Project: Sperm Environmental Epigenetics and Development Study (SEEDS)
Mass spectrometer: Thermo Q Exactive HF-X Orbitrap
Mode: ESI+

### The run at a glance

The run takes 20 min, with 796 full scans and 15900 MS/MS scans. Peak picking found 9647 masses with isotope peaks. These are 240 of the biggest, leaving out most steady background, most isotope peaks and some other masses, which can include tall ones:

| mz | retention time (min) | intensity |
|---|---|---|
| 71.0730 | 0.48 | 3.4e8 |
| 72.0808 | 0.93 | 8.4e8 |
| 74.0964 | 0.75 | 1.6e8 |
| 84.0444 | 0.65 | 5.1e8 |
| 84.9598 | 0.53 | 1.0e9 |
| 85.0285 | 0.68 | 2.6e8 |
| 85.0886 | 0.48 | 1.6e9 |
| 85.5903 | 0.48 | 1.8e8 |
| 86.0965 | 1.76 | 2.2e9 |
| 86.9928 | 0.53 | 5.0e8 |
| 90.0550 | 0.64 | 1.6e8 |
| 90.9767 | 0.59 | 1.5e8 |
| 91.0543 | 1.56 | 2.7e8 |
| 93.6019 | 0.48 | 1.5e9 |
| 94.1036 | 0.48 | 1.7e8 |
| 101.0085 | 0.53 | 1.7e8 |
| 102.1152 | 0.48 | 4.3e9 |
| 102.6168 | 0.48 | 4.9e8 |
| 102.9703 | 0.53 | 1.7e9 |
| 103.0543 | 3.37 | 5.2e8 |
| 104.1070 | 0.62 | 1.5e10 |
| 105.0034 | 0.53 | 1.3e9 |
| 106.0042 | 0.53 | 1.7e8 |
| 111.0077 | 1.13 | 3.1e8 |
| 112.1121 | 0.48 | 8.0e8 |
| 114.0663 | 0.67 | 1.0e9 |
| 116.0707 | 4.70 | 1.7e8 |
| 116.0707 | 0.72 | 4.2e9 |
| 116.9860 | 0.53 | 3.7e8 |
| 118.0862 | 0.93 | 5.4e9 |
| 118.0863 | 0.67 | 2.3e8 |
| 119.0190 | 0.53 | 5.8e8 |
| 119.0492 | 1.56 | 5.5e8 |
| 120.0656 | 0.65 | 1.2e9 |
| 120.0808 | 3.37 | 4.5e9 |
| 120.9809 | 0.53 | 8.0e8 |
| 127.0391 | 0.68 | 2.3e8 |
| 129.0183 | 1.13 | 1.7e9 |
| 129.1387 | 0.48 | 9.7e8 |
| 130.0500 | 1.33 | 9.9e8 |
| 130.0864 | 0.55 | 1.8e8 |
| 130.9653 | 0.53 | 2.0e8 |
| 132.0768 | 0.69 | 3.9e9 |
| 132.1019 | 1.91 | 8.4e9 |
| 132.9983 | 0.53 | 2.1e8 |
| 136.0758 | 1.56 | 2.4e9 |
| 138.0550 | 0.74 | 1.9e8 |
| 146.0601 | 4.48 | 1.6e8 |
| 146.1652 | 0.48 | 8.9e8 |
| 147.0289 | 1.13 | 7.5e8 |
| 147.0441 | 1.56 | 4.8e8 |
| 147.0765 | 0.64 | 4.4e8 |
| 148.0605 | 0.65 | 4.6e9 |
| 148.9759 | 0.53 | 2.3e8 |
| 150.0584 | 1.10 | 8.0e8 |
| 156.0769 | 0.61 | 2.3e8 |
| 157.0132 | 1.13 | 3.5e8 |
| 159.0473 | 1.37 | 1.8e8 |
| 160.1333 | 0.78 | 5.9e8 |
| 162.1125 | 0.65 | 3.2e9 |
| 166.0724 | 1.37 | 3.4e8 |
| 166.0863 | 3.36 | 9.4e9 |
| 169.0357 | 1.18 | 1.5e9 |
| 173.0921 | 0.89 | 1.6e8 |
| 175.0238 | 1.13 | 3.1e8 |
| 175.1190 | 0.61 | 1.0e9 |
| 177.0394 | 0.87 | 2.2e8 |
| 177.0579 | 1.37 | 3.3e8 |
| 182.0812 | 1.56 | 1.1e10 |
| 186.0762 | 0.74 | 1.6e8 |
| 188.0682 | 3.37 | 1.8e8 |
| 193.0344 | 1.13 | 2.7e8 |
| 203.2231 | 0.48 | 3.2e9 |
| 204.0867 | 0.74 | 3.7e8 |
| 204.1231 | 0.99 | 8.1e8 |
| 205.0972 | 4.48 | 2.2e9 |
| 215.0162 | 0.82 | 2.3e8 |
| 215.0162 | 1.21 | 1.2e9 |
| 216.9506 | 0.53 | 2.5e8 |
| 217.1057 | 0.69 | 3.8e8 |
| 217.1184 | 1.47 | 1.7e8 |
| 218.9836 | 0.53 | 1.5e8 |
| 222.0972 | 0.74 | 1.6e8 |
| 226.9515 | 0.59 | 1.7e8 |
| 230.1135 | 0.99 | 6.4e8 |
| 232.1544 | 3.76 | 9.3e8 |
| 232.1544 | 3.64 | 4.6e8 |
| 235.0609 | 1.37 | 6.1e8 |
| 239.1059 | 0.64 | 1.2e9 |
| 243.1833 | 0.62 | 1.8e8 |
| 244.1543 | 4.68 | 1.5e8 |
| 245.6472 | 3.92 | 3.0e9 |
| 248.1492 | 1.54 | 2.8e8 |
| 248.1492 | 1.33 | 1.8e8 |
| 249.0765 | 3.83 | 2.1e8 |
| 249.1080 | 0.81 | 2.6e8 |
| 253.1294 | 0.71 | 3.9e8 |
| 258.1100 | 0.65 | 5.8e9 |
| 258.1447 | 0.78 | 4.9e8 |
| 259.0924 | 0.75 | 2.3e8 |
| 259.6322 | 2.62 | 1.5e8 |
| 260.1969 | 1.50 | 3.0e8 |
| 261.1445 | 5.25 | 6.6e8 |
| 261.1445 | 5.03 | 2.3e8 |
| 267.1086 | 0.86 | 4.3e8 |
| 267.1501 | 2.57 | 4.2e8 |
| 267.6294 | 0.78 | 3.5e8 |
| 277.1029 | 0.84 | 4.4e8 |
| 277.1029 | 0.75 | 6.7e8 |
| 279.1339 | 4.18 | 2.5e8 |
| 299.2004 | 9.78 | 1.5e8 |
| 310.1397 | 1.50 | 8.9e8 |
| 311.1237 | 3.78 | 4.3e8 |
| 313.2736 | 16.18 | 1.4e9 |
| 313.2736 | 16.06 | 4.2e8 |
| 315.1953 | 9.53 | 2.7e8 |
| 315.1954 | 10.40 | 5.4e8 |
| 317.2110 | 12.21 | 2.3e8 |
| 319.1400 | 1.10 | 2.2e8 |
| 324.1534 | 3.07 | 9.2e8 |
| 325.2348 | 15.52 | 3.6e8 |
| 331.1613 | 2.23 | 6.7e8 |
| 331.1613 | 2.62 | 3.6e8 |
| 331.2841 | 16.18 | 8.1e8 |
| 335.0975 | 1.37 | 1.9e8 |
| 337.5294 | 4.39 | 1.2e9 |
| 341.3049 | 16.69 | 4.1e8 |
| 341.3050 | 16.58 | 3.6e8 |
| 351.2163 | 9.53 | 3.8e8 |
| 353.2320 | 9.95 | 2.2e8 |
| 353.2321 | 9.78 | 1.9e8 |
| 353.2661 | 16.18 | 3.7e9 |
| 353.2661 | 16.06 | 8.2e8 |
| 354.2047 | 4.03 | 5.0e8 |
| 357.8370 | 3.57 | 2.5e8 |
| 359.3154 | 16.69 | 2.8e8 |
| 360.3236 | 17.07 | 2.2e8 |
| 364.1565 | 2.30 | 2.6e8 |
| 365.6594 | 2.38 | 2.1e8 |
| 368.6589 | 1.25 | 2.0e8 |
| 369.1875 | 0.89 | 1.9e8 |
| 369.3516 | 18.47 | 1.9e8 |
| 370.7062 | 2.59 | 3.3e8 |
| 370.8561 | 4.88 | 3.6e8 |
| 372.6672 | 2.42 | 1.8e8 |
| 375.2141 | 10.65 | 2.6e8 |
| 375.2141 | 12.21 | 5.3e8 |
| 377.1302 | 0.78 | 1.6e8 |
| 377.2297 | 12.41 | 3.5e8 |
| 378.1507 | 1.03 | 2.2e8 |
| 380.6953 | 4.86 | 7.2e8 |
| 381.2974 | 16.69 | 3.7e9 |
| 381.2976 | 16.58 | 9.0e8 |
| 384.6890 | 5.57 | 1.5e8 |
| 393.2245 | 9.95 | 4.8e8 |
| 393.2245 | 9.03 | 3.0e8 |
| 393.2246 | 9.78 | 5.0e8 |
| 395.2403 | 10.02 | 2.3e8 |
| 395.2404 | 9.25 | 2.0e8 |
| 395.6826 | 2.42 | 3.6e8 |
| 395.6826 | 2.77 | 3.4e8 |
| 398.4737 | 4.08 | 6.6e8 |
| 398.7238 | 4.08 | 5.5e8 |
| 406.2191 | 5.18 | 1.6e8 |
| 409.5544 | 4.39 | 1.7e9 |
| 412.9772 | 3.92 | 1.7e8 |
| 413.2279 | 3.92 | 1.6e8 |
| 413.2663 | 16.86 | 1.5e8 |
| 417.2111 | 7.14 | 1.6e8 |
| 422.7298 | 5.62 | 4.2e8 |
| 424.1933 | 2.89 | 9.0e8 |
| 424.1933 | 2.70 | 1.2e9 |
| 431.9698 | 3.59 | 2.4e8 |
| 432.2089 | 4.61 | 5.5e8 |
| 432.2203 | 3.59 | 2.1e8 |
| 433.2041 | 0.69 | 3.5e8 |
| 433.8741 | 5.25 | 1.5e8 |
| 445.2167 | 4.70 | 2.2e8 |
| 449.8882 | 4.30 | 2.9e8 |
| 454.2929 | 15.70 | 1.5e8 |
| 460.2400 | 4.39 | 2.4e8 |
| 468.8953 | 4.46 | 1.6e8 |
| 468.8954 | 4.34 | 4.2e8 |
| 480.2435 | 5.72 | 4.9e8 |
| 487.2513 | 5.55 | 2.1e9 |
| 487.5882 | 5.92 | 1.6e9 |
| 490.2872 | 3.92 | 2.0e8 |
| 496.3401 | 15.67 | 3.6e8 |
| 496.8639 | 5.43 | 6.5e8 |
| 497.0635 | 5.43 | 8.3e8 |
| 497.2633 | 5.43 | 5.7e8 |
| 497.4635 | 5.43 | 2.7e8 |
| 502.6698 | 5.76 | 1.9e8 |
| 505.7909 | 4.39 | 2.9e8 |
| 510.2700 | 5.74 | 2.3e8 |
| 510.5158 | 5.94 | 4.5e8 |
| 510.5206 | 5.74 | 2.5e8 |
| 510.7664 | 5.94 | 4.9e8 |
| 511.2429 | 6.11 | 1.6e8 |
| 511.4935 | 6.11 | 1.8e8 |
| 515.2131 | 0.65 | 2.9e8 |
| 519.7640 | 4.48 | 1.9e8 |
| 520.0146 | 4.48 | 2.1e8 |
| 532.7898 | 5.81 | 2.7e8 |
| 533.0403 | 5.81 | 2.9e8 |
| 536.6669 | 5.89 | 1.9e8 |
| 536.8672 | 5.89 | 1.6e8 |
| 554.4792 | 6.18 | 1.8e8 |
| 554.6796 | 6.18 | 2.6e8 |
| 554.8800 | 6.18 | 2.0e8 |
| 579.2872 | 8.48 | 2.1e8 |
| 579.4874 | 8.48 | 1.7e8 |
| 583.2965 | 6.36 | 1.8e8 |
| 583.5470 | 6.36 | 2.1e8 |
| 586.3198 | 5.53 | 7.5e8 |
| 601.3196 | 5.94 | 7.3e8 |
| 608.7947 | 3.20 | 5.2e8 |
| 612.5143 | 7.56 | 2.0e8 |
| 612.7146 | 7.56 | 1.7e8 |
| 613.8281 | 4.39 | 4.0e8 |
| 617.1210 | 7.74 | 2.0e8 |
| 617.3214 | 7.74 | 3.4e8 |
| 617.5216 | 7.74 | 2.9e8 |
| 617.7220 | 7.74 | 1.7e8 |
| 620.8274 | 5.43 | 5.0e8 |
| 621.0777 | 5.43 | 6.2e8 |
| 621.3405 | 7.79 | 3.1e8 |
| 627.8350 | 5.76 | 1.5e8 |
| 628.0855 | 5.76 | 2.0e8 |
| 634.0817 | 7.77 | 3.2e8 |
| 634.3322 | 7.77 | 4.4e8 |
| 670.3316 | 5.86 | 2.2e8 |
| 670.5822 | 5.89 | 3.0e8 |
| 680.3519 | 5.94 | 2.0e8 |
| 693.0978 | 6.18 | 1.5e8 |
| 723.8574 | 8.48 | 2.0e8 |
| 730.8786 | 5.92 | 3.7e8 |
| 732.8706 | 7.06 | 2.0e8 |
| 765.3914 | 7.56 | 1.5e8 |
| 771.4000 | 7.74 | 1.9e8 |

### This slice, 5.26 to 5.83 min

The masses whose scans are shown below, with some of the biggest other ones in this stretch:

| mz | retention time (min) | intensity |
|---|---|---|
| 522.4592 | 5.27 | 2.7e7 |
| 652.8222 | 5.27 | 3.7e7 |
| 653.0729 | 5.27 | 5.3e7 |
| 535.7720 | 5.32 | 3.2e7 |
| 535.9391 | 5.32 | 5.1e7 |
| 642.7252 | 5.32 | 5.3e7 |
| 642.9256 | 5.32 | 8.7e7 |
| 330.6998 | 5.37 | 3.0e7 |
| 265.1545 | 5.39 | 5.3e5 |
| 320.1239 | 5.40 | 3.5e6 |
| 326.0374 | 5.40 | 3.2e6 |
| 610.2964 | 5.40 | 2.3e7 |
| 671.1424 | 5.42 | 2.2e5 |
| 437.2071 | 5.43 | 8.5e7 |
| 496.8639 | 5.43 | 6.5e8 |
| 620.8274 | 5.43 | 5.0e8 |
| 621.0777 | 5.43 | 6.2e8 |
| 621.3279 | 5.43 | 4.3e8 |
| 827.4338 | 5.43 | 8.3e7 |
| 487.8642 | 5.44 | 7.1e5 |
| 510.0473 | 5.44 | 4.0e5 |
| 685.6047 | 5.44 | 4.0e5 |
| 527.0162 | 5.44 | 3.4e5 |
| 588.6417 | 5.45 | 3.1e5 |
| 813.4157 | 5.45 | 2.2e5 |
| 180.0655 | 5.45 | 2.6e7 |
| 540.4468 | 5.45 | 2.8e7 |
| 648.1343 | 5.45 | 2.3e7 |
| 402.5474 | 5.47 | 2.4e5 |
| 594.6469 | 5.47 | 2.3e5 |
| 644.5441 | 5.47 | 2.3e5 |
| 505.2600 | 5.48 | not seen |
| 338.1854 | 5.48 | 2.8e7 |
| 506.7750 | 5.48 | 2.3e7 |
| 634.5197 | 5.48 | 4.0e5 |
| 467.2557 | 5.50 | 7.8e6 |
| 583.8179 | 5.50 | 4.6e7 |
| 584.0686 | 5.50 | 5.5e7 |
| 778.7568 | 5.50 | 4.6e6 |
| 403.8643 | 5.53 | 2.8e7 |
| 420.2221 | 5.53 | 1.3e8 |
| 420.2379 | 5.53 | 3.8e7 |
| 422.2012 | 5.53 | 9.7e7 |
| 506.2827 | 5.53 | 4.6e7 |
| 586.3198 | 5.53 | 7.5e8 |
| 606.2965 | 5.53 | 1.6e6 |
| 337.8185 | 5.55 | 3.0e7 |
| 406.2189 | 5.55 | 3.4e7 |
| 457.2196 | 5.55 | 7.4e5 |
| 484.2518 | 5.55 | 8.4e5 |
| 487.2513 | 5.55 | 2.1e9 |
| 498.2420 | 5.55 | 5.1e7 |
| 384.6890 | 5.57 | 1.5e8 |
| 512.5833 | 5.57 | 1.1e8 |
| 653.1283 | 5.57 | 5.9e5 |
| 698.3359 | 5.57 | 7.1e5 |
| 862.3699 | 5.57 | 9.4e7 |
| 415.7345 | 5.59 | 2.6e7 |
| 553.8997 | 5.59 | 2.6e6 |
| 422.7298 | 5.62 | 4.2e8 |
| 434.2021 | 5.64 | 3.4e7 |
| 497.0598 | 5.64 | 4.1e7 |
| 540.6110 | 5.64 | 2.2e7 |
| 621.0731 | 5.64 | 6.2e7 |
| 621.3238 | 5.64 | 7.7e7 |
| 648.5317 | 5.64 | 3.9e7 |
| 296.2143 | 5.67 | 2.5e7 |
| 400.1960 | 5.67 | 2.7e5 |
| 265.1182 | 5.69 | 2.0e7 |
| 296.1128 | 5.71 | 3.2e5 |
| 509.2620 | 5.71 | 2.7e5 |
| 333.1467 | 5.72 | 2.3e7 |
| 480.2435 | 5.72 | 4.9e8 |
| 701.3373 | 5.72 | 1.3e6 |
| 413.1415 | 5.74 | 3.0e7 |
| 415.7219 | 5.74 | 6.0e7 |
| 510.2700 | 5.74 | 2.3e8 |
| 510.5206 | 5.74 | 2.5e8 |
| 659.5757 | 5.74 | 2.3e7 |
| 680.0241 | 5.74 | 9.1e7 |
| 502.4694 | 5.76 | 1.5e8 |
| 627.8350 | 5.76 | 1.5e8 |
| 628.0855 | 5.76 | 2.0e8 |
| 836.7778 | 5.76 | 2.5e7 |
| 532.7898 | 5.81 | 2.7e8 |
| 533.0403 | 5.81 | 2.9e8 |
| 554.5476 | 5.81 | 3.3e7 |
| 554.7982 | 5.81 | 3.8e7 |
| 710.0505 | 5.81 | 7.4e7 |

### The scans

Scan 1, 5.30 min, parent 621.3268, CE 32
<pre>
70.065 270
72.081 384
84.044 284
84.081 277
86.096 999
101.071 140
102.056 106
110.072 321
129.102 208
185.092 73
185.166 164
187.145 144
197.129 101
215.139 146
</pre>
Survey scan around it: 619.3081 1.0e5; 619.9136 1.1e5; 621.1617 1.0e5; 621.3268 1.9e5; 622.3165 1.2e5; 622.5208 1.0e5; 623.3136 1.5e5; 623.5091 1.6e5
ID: Small ions: 129.102 C6H13N2O+, 110.072 C5H8N3+, 102.056 C4H8NO2+, 101.071 C4H9N2O+, 86.096 C5H12N+, 84.081 C5H10N+, 84.044 C4H6NO+, 72.081 C4H10N+, 70.065 C4H8N+.

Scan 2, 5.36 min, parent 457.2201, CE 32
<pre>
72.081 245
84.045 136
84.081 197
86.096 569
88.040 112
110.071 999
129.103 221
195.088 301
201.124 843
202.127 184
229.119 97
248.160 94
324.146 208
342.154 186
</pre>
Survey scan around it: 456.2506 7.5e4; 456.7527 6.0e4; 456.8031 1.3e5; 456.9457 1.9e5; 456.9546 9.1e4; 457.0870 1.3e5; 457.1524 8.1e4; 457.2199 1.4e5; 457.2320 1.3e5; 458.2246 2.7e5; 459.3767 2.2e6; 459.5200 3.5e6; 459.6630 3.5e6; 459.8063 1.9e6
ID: Small ions: 129.103 C6H13N2O+, 110.071 C5H8N3+, 88.040 C3H6NO2+, 86.096 C5H12N+, 84.081 C5H10N+, 84.045 C4H6NO+, 72.081 C4H10N+. The spectrum may be mixed.

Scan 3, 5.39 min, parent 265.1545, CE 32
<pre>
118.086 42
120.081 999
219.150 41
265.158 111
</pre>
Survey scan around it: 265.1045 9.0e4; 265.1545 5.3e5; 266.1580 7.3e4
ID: Likely Phenylalanylvaline, CC(C)C(NC(=O)C(N)Cc1ccccc1)C(=O)O or a close isomer (C14H20N2O3, [M+H]+). Class: Carboxylic acids and derivatives.
Annotated peaks:
- 118.086 C5H12NO2+
- 120.081 C8H10N+
- 219.150 C13H19N2O+ (loss of CH2O2)
- 265.158 C14H21N2O3+ (precursor)

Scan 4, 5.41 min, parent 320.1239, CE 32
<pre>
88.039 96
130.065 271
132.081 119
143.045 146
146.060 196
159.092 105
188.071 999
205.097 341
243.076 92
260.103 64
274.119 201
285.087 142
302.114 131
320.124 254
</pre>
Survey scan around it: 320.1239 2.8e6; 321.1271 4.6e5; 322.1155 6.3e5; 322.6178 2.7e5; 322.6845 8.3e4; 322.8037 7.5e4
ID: Tentatively aspartyltryptophan, NC(CC(=O)O)C(=O)NC(Cc1c[nH]c2ccccc12)C(=O)O or a related isomer (C15H17N3O5, [M+H]+). Class: Carboxylic acids and derivatives.
Annotated peaks:
- 88.039 C3H6NO2+
- 130.065 C9H8N+
- 132.081 C9H10N+
- 143.045 C5H7N2O3+
- 146.060 C9H8NO+
- 159.092 C10H11N2+
- 188.071 C11H10NO2+
- 205.097 C11H13N2O2+
- 243.076 C13H11N2O3+ (loss of C2H7NO2)
- 260.103 C13H14N3O3+ (loss of C2H4O2)
- 274.119 C14H16N3O3+ (loss of CH2O2)
- 285.087 C15H13N2O4+ (loss of H2O + NH3)
- 302.114 C15H16N3O4+ (loss of H2O)
- 320.124 C15H18N3O5+ (precursor)

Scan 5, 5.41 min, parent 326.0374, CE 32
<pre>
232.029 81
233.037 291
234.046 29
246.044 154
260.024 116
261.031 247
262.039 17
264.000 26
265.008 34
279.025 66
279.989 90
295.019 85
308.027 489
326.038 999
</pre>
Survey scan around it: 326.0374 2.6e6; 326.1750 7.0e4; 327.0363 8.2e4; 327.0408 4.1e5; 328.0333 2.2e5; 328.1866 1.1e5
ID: Likely Urothion, CSc1c(C(O)CO)sc2nc3nc(N)[nH]c(=O)c3nc12 (C11H11N5O3S2, [M+H]+).
Annotated peaks:
- 232.029 C9H6N5OS+ (loss of C2H6O2S)
- 233.037 C9H7N5OS+•
- 246.044 C10H8N5OS+ (loss of CH4O2S)
- 260.024 C10H6N5O2S+
- 261.031 C10H7N5O2S+•
- 264.000 C9H6N5OS2+ (loss of C2H6O2)
- 279.025 C10H9N5OS2+•
- 295.019 C10H9N5O2S2+•
- 308.027 C11H10N5O2S2+ (loss of H2O)
- 326.038 C11H12N5O3S2+ (precursor)
Candidates for C11H11N5O3S2 [M+H]+, with the chance of each:
- Urothion, CSc1c(C(O)CO)sc2nc3nc(N)[nH]c(=O)c3nc12: 76%
- not listed: 24%

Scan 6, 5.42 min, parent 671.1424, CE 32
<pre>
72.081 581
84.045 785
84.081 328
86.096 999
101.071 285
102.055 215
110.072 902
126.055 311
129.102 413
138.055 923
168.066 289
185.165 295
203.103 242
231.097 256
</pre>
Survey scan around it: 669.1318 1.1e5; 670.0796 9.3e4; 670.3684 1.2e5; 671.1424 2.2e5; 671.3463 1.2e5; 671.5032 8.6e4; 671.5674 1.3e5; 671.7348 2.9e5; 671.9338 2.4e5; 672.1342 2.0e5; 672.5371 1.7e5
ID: Small ions: 168.066 C8H10NO3+, 138.055 C7H8NO2+, 129.102 C6H13N2O+, 126.055 C6H8NO2+, 110.072 C5H8N3+, 102.055 C4H8NO2+, 101.071 C4H9N2O+, 86.096 C5H12N+, 84.081 C5H10N+, 84.045 C4H6NO+, 72.081 C4H10N+. The spectrum may be mixed.

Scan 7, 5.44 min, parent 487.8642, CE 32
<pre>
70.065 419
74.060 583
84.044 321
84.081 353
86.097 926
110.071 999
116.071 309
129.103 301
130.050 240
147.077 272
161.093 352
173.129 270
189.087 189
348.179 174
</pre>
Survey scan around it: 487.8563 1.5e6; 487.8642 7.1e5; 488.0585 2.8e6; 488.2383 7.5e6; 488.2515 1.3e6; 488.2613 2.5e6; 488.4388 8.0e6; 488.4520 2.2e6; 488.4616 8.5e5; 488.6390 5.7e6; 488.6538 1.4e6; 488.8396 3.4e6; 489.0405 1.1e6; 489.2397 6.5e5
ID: Small ions: 173.129 C8H17N2O2+, 130.050 C5H8NO3+, 116.071 C5H10NO2+, 110.071 C5H8N3+, 86.097 C5H12N+, 84.081 C5H10N+, 84.044 C4H6NO+, 74.060 C3H8NO+, 70.065 C4H8N+. The spectrum may be mixed.

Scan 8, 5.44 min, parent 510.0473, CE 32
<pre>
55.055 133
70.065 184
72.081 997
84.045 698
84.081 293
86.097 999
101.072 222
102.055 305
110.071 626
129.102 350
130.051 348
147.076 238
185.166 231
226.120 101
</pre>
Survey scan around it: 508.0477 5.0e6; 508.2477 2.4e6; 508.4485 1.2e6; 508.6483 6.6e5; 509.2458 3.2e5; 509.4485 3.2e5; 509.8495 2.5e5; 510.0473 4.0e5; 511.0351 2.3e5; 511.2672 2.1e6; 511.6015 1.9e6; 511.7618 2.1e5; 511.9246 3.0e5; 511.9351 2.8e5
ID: Small ions: 147.076 C5H11N2O3+, 129.102 C6H13N2O+, 110.071 C5H8N3+, 102.055 C4H8NO2+, 101.072 C4H9N2O+, 86.097 C5H12N+, 84.081 C5H10N+, 84.045 C4H6NO+, 72.081 C4H10N+, 70.065 C4H8N+, 55.055 C4H7+. The spectrum may be mixed.

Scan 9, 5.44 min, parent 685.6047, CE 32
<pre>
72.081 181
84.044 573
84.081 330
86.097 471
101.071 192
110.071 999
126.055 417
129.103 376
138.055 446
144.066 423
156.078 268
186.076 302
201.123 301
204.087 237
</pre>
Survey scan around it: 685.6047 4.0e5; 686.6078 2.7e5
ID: Small ions: 144.066 C6H10NO3+, 138.055 C7H8NO2+, 129.103 C6H13N2O+, 126.055 C6H8NO2+, 110.071 C5H8N3+, 101.071 C4H9N2O+, 86.097 C5H12N+, 84.081 C5H10N+, 84.044 C4H6NO+, 72.081 C4H10N+.

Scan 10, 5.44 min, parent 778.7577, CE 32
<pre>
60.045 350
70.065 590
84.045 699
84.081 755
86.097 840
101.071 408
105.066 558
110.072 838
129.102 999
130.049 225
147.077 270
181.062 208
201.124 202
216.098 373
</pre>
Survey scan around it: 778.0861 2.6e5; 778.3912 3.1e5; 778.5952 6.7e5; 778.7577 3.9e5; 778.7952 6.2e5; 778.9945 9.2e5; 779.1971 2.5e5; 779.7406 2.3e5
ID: Small ions: 147.077 C5H11N2O3+, 130.049 C5H8NO3+, 129.102 C6H13N2O+, 110.072 C5H8N3+, 105.066 C3H9N2O2+, 101.071 C4H9N2O+, 86.097 C5H12N+, 84.081 C5H10N+, 84.045 C4H6NO+, 70.065 C4H8N+, 60.045 C2H6NO+. The spectrum may be mixed.

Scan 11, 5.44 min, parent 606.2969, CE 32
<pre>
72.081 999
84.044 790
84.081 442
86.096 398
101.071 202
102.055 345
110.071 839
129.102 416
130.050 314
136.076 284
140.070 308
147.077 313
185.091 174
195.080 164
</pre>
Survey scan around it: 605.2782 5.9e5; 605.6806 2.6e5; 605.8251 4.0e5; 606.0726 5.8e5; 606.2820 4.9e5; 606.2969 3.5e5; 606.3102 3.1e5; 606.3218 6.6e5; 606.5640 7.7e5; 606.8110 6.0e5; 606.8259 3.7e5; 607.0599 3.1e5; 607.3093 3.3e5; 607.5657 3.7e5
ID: Tentative composition C29H44N5O7S+. This spectrum alone may not be enough to confirm it. The spectrum may be mixed.
Annotated peaks:
- 72.081 C4H10N+
- 84.044 C4H6NO+
- 84.081 C5H10N+
- 86.096 C5H12N+
- 101.071 C4H9N2O+
- 102.055 C4H8NO2+
- 110.071 C5H8N3+
- 129.102 C6H13N2O+
- 130.050 C5H8NO3+
- 136.076 C8H10NO+
- 140.070 C7H10NO2+
- 147.077 C5H11N2O3+
- 185.091 C8H13N2O3+

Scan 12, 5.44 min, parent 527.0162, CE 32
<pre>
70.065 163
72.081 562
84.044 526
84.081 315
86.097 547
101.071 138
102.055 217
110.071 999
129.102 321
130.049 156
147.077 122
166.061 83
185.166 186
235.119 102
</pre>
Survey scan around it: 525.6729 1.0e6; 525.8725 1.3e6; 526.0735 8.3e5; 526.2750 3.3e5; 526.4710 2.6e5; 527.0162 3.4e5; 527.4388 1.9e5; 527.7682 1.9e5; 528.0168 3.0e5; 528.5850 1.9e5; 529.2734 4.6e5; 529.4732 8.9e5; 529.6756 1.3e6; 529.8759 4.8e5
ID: Small ions: 147.077 C5H11N2O3+, 130.049 C5H8NO3+, 129.102 C6H13N2O+, 110.071 C5H8N3+, 102.055 C4H8NO2+, 101.071 C4H9N2O+, 86.097 C5H12N+, 84.081 C5H10N+, 84.044 C4H6NO+, 72.081 C4H10N+, 70.065 C4H8N+. The spectrum may be mixed.

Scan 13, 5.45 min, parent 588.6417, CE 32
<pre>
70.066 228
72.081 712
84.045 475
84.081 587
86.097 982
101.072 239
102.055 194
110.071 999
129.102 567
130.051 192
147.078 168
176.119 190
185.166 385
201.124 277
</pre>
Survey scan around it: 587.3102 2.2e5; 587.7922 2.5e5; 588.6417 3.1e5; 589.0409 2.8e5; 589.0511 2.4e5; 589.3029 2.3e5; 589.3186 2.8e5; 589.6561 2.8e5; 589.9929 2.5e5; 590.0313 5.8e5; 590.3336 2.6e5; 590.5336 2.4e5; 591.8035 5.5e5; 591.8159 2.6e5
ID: Small ions: 129.102 C6H13N2O+, 110.071 C5H8N3+, 102.055 C4H8NO2+, 101.072 C4H9N2O+, 86.097 C5H12N+, 84.081 C5H10N+, 84.045 C4H6NO+, 72.081 C4H10N+, 70.066 C4H8N+. The spectrum may be mixed.

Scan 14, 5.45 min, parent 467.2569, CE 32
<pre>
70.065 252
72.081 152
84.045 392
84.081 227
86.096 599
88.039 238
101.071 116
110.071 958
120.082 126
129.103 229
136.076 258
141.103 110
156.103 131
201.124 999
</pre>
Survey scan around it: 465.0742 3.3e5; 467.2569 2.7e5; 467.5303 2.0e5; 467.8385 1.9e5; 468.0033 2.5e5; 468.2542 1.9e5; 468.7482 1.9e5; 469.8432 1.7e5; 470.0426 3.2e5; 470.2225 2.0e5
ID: Small ions: 141.103 C7H13N2O+, 136.076 C8H10NO+, 129.103 C6H13N2O+, 110.071 C5H8N3+, 101.071 C4H9N2O+, 88.039 C3H6NO2+, 86.096 C5H12N+, 84.081 C5H10N+, 84.045 C4H6NO+, 72.081 C4H10N+, 70.065 C4H8N+. The spectrum may be mixed.

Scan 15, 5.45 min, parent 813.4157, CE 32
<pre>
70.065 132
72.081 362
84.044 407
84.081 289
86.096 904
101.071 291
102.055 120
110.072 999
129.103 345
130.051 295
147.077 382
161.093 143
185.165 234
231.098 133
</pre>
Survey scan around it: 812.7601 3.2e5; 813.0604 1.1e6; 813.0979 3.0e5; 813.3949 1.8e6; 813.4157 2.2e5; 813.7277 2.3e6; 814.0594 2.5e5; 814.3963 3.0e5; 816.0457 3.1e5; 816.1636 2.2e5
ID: Small ions: 161.093 C6H13N2O3+, 147.077 C5H11N2O3+, 130.051 C5H8NO3+, 110.072 C5H8N3+, 102.055 C4H8NO2+, 101.071 C4H9N2O+, 86.096 C5H12N+, 84.081 C5H10N+, 84.044 C4H6NO+, 72.081 C4H10N+, 70.065 C4H8N+. The spectrum may be mixed.

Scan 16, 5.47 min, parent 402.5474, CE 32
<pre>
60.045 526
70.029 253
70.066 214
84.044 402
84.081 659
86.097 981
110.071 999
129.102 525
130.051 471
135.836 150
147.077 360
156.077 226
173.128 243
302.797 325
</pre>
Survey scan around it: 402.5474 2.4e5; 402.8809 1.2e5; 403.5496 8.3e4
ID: Small ions: 156.077 C6H10N3O2+, 147.077 C5H11N2O3+, 129.102 C6H13N2O+, 110.071 C5H8N3+, 86.097 C5H12N+, 84.081 C5H10N+, 70.066 C4H8N+, 70.029 C3H4NO+, 60.045 C2H6NO+.

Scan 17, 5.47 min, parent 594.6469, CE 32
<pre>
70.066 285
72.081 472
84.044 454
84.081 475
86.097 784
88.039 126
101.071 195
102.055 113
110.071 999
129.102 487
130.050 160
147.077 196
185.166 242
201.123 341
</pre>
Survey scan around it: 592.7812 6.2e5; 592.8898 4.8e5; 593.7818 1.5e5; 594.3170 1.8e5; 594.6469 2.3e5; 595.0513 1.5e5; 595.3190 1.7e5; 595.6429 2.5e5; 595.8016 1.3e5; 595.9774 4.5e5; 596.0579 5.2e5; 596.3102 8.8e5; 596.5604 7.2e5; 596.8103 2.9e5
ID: Small ions: 147.077 C5H11N2O3+, 130.050 C5H8NO3+, 129.102 C6H13N2O+, 110.071 C5H8N3+, 102.055 C4H8NO2+, 101.071 C4H9N2O+, 88.039 C3H6NO2+, 86.097 C5H12N+, 84.081 C5H10N+, 84.044 C4H6NO+, 72.081 C4H10N+, 70.066 C4H8N+. The spectrum may be mixed.

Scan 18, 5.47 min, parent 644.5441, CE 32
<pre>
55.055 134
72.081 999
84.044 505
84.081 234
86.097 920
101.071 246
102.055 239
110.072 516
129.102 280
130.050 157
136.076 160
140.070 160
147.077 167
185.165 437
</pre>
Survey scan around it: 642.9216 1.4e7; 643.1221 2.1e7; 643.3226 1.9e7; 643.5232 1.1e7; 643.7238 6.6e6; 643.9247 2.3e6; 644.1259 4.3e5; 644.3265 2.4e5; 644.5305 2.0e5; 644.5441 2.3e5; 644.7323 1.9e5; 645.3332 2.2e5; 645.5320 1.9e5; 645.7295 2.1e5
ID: Small ions: 147.077 C5H11N2O3+, 140.070 C7H10NO2+, 136.076 C8H10NO+, 130.050 C5H8NO3+, 129.102 C6H13N2O+, 110.072 C5H8N3+, 102.055 C4H8NO2+, 101.071 C4H9N2O+, 86.097 C5H12N+, 84.081 C5H10N+, 84.044 C4H6NO+, 72.081 C4H10N+, 55.055 C4H7+. The spectrum may be mixed.

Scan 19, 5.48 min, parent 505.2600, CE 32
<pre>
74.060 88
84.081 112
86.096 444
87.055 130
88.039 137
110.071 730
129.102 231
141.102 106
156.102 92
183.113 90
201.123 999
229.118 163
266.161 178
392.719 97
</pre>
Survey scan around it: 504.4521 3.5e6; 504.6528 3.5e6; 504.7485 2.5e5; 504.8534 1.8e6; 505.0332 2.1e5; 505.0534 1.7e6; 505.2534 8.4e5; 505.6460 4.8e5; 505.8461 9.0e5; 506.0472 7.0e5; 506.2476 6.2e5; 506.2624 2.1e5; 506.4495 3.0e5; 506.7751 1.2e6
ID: Small ions: 156.102 C8H14NO2+, 141.102 C7H13N2O+, 129.102 C6H13N2O+, 110.071 C5H8N3+, 88.039 C3H6NO2+, 87.055 C3H7N2O+, 86.096 C5H12N+, 84.081 C5H10N+, 74.060 C3H8NO+.

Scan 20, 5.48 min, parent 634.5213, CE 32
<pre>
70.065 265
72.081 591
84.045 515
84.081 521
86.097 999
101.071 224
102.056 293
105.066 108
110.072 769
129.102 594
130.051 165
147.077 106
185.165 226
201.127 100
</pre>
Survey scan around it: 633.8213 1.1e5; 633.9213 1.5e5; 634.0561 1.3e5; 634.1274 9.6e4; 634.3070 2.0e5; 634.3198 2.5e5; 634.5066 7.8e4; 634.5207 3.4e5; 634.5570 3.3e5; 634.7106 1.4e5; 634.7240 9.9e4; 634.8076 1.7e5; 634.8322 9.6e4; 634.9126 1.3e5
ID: Small ions: 130.051 C5H8NO3+, 129.102 C6H13N2O+, 110.072 C5H8N3+, 105.066 C3H9N2O2+, 102.056 C4H8NO2+, 101.071 C4H9N2O+, 86.097 C5H12N+, 84.081 C5H10N+, 84.045 C4H6NO+, 72.081 C4H10N+, 70.065 C4H8N+. The spectrum may be mixed.

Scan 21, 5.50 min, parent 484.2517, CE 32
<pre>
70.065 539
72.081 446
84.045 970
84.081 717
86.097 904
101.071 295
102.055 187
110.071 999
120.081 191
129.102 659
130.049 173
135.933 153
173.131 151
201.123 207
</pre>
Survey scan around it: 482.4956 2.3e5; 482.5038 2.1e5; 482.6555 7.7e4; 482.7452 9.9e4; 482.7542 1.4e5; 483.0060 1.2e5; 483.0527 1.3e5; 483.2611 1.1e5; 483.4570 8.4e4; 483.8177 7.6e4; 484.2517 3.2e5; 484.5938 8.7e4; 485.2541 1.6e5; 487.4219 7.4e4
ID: Small ions: 120.081 C8H10N+, 110.071 C5H8N3+, 102.055 C4H8NO2+, 101.071 C4H9N2O+, 86.097 C5H12N+, 84.081 C5H10N+, 84.045 C4H6NO+, 72.081 C4H10N+, 70.065 C4H8N+.

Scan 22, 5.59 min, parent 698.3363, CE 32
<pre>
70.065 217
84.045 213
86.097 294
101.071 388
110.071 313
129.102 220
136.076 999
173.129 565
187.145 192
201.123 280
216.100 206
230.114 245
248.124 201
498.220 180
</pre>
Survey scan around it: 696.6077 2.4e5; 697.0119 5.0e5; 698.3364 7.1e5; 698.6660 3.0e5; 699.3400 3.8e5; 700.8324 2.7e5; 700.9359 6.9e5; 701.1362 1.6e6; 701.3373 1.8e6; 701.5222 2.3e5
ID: Small ions: 173.129 C8H17N2O2+, 136.076 C8H10NO+, 129.102 C6H13N2O+, 110.071 C5H8N3+, 101.071 C4H9N2O+, 86.097 C5H12N+, 84.045 C4H6NO+, 70.065 C4H8N+. Formula candidates: C30H48N7O12+ 0.09.

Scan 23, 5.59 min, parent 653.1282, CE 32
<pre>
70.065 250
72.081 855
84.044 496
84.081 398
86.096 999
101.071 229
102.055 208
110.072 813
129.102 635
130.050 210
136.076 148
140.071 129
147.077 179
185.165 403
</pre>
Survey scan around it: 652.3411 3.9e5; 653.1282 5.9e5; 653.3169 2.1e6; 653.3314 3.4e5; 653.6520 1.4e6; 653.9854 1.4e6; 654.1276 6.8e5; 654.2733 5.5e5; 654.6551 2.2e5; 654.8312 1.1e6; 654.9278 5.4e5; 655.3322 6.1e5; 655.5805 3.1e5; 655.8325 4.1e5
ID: Small ions: 147.077 C5H11N2O3+, 136.076 C8H10NO+, 130.050 C5H8NO3+, 129.102 C6H13N2O+, 110.072 C5H8N3+, 102.055 C4H8NO2+, 101.071 C4H9N2O+, 86.096 C5H12N+, 84.081 C5H10N+, 84.044 C4H6NO+, 72.081 C4H10N+, 70.065 C4H8N+. The spectrum may be mixed.

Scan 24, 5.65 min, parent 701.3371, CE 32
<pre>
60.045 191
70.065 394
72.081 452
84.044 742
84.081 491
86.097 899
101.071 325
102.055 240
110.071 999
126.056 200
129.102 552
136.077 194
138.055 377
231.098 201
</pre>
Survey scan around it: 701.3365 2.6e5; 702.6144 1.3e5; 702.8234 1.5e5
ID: Small ions: 138.055 C7H8NO2+, 129.102 C6H13N2O+, 110.071 C5H8N3+, 102.055 C4H8NO2+, 101.071 C4H9N2O+, 86.097 C5H12N+, 84.081 C5H10N+, 84.044 C4H6NO+, 72.081 C4H10N+, 70.065 C4H8N+, 60.045 C2H6NO+. Formula candidates: C37H43F2N8O4+ 0.38; C34H44F3N8O5+ 0.19.

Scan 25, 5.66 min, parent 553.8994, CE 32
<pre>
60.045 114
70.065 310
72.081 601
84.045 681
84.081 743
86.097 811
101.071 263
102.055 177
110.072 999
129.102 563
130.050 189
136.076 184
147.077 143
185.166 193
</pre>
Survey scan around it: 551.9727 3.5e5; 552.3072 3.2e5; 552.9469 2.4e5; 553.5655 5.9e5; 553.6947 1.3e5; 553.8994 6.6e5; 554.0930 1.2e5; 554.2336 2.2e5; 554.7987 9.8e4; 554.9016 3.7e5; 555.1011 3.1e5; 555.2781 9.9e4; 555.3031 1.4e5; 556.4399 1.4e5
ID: Small ions: 147.077 C5H11N2O3+, 130.050 C5H8NO3+, 110.072 C5H8N3+, 102.055 C4H8NO2+, 101.071 C4H9N2O+, 86.097 C5H12N+, 84.081 C5H10N+, 84.045 C4H6NO+, 72.081 C4H10N+, 70.065 C4H8N+, 60.045 C2H6NO+. The spectrum may be mixed.

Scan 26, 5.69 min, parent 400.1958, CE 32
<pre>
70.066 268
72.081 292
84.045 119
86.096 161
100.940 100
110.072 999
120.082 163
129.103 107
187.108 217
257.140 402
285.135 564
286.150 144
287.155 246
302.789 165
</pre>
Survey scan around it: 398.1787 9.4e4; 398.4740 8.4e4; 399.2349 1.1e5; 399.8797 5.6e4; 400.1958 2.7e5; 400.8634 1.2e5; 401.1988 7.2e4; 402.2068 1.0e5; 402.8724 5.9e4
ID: Tentatively NC(Cc1cnc[nH]1)C(=O)NC(Cc1ccccc1)C(=O)N1CCCC1C(=O)O or a related isomer (C20H25N5O4, [M+H]+).
Annotated peaks:
- 70.066 C4H8N+
- 72.081 C4H10N+
- 84.045 C4H6NO+
- 86.096 C5H12N+
- 110.072 C5H8N3+
- 120.082 C8H10N+
- 129.103 C6H13N2O+
- 187.108 C8H15N2O3+
- 257.140 C14H17N4O+
- 285.135 C15H17N4O2+
- 286.150 C11H20N5O4+

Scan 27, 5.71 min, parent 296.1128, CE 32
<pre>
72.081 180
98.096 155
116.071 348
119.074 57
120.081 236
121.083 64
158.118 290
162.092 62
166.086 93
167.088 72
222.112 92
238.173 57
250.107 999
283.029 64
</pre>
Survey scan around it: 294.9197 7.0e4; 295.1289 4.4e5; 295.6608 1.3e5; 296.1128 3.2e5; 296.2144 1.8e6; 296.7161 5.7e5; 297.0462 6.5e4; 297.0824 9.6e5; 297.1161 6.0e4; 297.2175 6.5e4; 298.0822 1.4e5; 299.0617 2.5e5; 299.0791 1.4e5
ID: Tentative composition C14H18NO6+. The spectrum may be mixed.
Annotated peaks:
- 72.081 C4H10N+
- 98.096 C6H12N+
- 116.071 C5H10NO2+
- 120.081 C8H10N+
- 162.092 C10H12NO+
- 166.086 C9H12NO2+
- 222.112 C12H16NO3+ (loss of C2H2O3)
- 250.107 C13H16NO4+ (loss of CH2O2)
Candidates for C14H17NO6 [M+H]+, with the chance of each:
- O=C(O)CCC(C(=O)O)N1C(=O)C2C3CCC(C3)C2C1=O: 8%
- 2-[[(1R)-1-carboxy-2-phenylethyl]amino]pentanedioic acid, O=C(O)CCC(NC(Cc1ccccc1)C(=O)O)C(=O)O: 5%
- not listed: 87%

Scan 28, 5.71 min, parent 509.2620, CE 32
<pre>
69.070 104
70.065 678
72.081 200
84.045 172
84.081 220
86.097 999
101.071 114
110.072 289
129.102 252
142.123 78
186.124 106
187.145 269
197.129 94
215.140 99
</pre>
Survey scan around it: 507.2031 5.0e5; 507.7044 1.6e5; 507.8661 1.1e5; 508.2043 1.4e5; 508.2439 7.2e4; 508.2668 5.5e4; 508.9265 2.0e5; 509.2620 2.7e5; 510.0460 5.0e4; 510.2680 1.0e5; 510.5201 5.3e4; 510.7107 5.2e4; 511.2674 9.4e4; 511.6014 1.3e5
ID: Small ions: 142.123 C8H16NO+, 129.102 C6H13N2O+, 110.072 C5H8N3+, 101.071 C4H9N2O+, 86.097 C5H12N+, 84.081 C5H10N+, 84.045 C4H6NO+, 72.081 C4H10N+, 70.065 C4H8N+, 69.070 C5H9+.

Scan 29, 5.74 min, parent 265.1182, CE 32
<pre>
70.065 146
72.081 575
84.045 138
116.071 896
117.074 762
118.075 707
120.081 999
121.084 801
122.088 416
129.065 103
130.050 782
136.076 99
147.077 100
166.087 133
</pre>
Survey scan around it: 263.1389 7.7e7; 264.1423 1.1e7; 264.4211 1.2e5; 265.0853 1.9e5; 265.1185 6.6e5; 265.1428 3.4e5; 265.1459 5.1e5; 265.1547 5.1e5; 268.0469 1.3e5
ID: Tentatively Phenylacetylglutamine, NC(=O)CCC(NC(=O)Cc1ccccc1)C(=O)O or a related isomer (C13H16N2O4, [M+H]+). The spectrum may be mixed.
Annotated peaks:
- 70.065 C4H8N+
- 72.081 C4H10N+
- 84.045 C4H6NO+
- 116.071 C5H10NO2+
- 120.081 C8H10N+
- 129.065 C5H9N2O2+
- 130.050 C5H8NO3+
- 136.076 C8H10NO+
- 147.077 C5H11N2O3+
- 166.087 C9H12NO2+ (loss of C4H5NO2)
Candidates for C13H16N2O4 [M+H]+, with the chance of each:
- Phenylacetylglutamine, NC(=O)CCC(NC(=O)Cc1ccccc1)C(=O)O: 47%
- not listed: 53%

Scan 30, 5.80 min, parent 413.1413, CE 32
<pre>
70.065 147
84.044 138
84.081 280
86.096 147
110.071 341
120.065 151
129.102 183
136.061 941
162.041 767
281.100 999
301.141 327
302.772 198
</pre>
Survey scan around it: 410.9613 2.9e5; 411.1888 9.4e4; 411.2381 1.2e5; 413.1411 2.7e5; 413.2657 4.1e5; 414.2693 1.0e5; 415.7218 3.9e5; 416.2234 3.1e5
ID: Likely N6-Threonylcarbamoyladenosine, CC(O)C(NC(=O)Nc1ncnc2c1ncn2C1OC(CO)C(O)C1O)C(=O)O (C15H20N6O8, [M+H]+). Class: Purine nucleosides. The spectrum may be mixed.
Annotated peaks:
- 70.065 C4H8N+
- 84.044 C4H6NO+
- 84.081 C5H10N+
- 86.096 C5H12N+
- 110.071 C5H8N3+
- 120.065 C4H10NO3+
- 129.102 C6H13N2O+
- 162.041 C6H4N5O+
- 281.100 C10H13N6O4+
- 301.141 C14H17N6O2+
Candidates for C15H20N6O8 [M+H]+, with the chance of each:
- N6-Threonylcarbamoyladenosine, CC(O)C(NC(=O)Nc1ncnc2c1ncn2C1OC(CO)C(O)C1O)C(=O)O: 72%
- not listed: 28%

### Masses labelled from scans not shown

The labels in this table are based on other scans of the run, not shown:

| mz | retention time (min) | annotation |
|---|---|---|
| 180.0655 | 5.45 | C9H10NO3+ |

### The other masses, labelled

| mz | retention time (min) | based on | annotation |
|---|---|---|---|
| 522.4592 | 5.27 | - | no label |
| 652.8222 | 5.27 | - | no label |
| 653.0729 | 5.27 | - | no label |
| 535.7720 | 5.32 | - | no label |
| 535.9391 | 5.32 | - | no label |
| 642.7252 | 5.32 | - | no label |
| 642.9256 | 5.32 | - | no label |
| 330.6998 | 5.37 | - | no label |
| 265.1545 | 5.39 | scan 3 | likely Phenylalanylvaline or an isomer, C14H20N2O3 [M+H]+ |
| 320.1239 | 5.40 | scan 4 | tentatively aspartyltryptophan or an isomer, C15H17N3O5 [M+H]+ |
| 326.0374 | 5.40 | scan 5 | likely Urothion, C11H11N5O3S2 [M+H]+ |
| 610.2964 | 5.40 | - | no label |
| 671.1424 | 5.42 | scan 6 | no label |
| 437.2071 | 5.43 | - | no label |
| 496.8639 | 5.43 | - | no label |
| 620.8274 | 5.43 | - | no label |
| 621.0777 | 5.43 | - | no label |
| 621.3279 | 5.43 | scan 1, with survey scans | probably an isotope peak of 620.8274 |
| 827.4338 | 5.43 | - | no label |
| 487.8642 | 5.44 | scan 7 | no label |
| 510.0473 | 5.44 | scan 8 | no label |
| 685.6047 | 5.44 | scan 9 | no label |
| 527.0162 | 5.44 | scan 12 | no label |
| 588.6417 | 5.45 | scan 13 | no label |
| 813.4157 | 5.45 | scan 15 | no label |
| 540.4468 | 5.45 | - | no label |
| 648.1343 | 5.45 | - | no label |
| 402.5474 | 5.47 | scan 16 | no label |
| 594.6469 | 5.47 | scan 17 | no label |
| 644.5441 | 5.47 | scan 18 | no label |
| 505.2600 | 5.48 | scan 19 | no label |
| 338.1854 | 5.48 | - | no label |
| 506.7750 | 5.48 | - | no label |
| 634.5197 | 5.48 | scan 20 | no label |
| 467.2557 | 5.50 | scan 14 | no label |
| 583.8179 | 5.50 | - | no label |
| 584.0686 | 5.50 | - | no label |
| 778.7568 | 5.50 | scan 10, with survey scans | probably an isotope peak of 778.0881 |
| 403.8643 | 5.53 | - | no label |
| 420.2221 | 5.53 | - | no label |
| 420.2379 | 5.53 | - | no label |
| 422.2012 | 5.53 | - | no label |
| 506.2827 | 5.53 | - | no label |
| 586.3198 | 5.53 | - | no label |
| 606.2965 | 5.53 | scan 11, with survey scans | probably an isotope peak of 605.2930, and not the ion that its scan alone suggests |
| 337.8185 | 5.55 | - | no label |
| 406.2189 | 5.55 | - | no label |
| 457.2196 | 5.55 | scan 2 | no label |
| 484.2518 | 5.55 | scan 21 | no label |
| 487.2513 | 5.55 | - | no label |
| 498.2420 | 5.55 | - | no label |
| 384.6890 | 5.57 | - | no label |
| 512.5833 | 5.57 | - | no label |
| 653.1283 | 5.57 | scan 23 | no label |
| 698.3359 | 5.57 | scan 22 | no label |
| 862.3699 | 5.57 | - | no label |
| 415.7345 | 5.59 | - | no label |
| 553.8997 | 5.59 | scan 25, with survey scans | probably an isotope peak of 553.5654 |
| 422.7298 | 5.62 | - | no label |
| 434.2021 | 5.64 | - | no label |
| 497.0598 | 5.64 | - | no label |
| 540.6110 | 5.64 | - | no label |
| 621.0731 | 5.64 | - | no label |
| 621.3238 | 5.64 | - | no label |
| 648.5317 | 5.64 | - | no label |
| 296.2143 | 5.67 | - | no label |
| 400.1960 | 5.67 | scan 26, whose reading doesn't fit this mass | no label |
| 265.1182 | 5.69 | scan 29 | tentatively Phenylacetylglutamine or an isomer, C13H16N2O4 [M+H]+ (the spectrum may be mixed) |
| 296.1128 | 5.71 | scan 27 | tentatively C14H18NO6+ (the spectrum may be mixed) |
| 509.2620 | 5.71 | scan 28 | no label |
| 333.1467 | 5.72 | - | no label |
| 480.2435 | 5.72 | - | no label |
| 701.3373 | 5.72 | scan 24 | no label |
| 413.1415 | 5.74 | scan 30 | likely N6-Threonylcarbamoyladenosine, C15H20N6O8 [M+H]+ (the spectrum may be mixed) |
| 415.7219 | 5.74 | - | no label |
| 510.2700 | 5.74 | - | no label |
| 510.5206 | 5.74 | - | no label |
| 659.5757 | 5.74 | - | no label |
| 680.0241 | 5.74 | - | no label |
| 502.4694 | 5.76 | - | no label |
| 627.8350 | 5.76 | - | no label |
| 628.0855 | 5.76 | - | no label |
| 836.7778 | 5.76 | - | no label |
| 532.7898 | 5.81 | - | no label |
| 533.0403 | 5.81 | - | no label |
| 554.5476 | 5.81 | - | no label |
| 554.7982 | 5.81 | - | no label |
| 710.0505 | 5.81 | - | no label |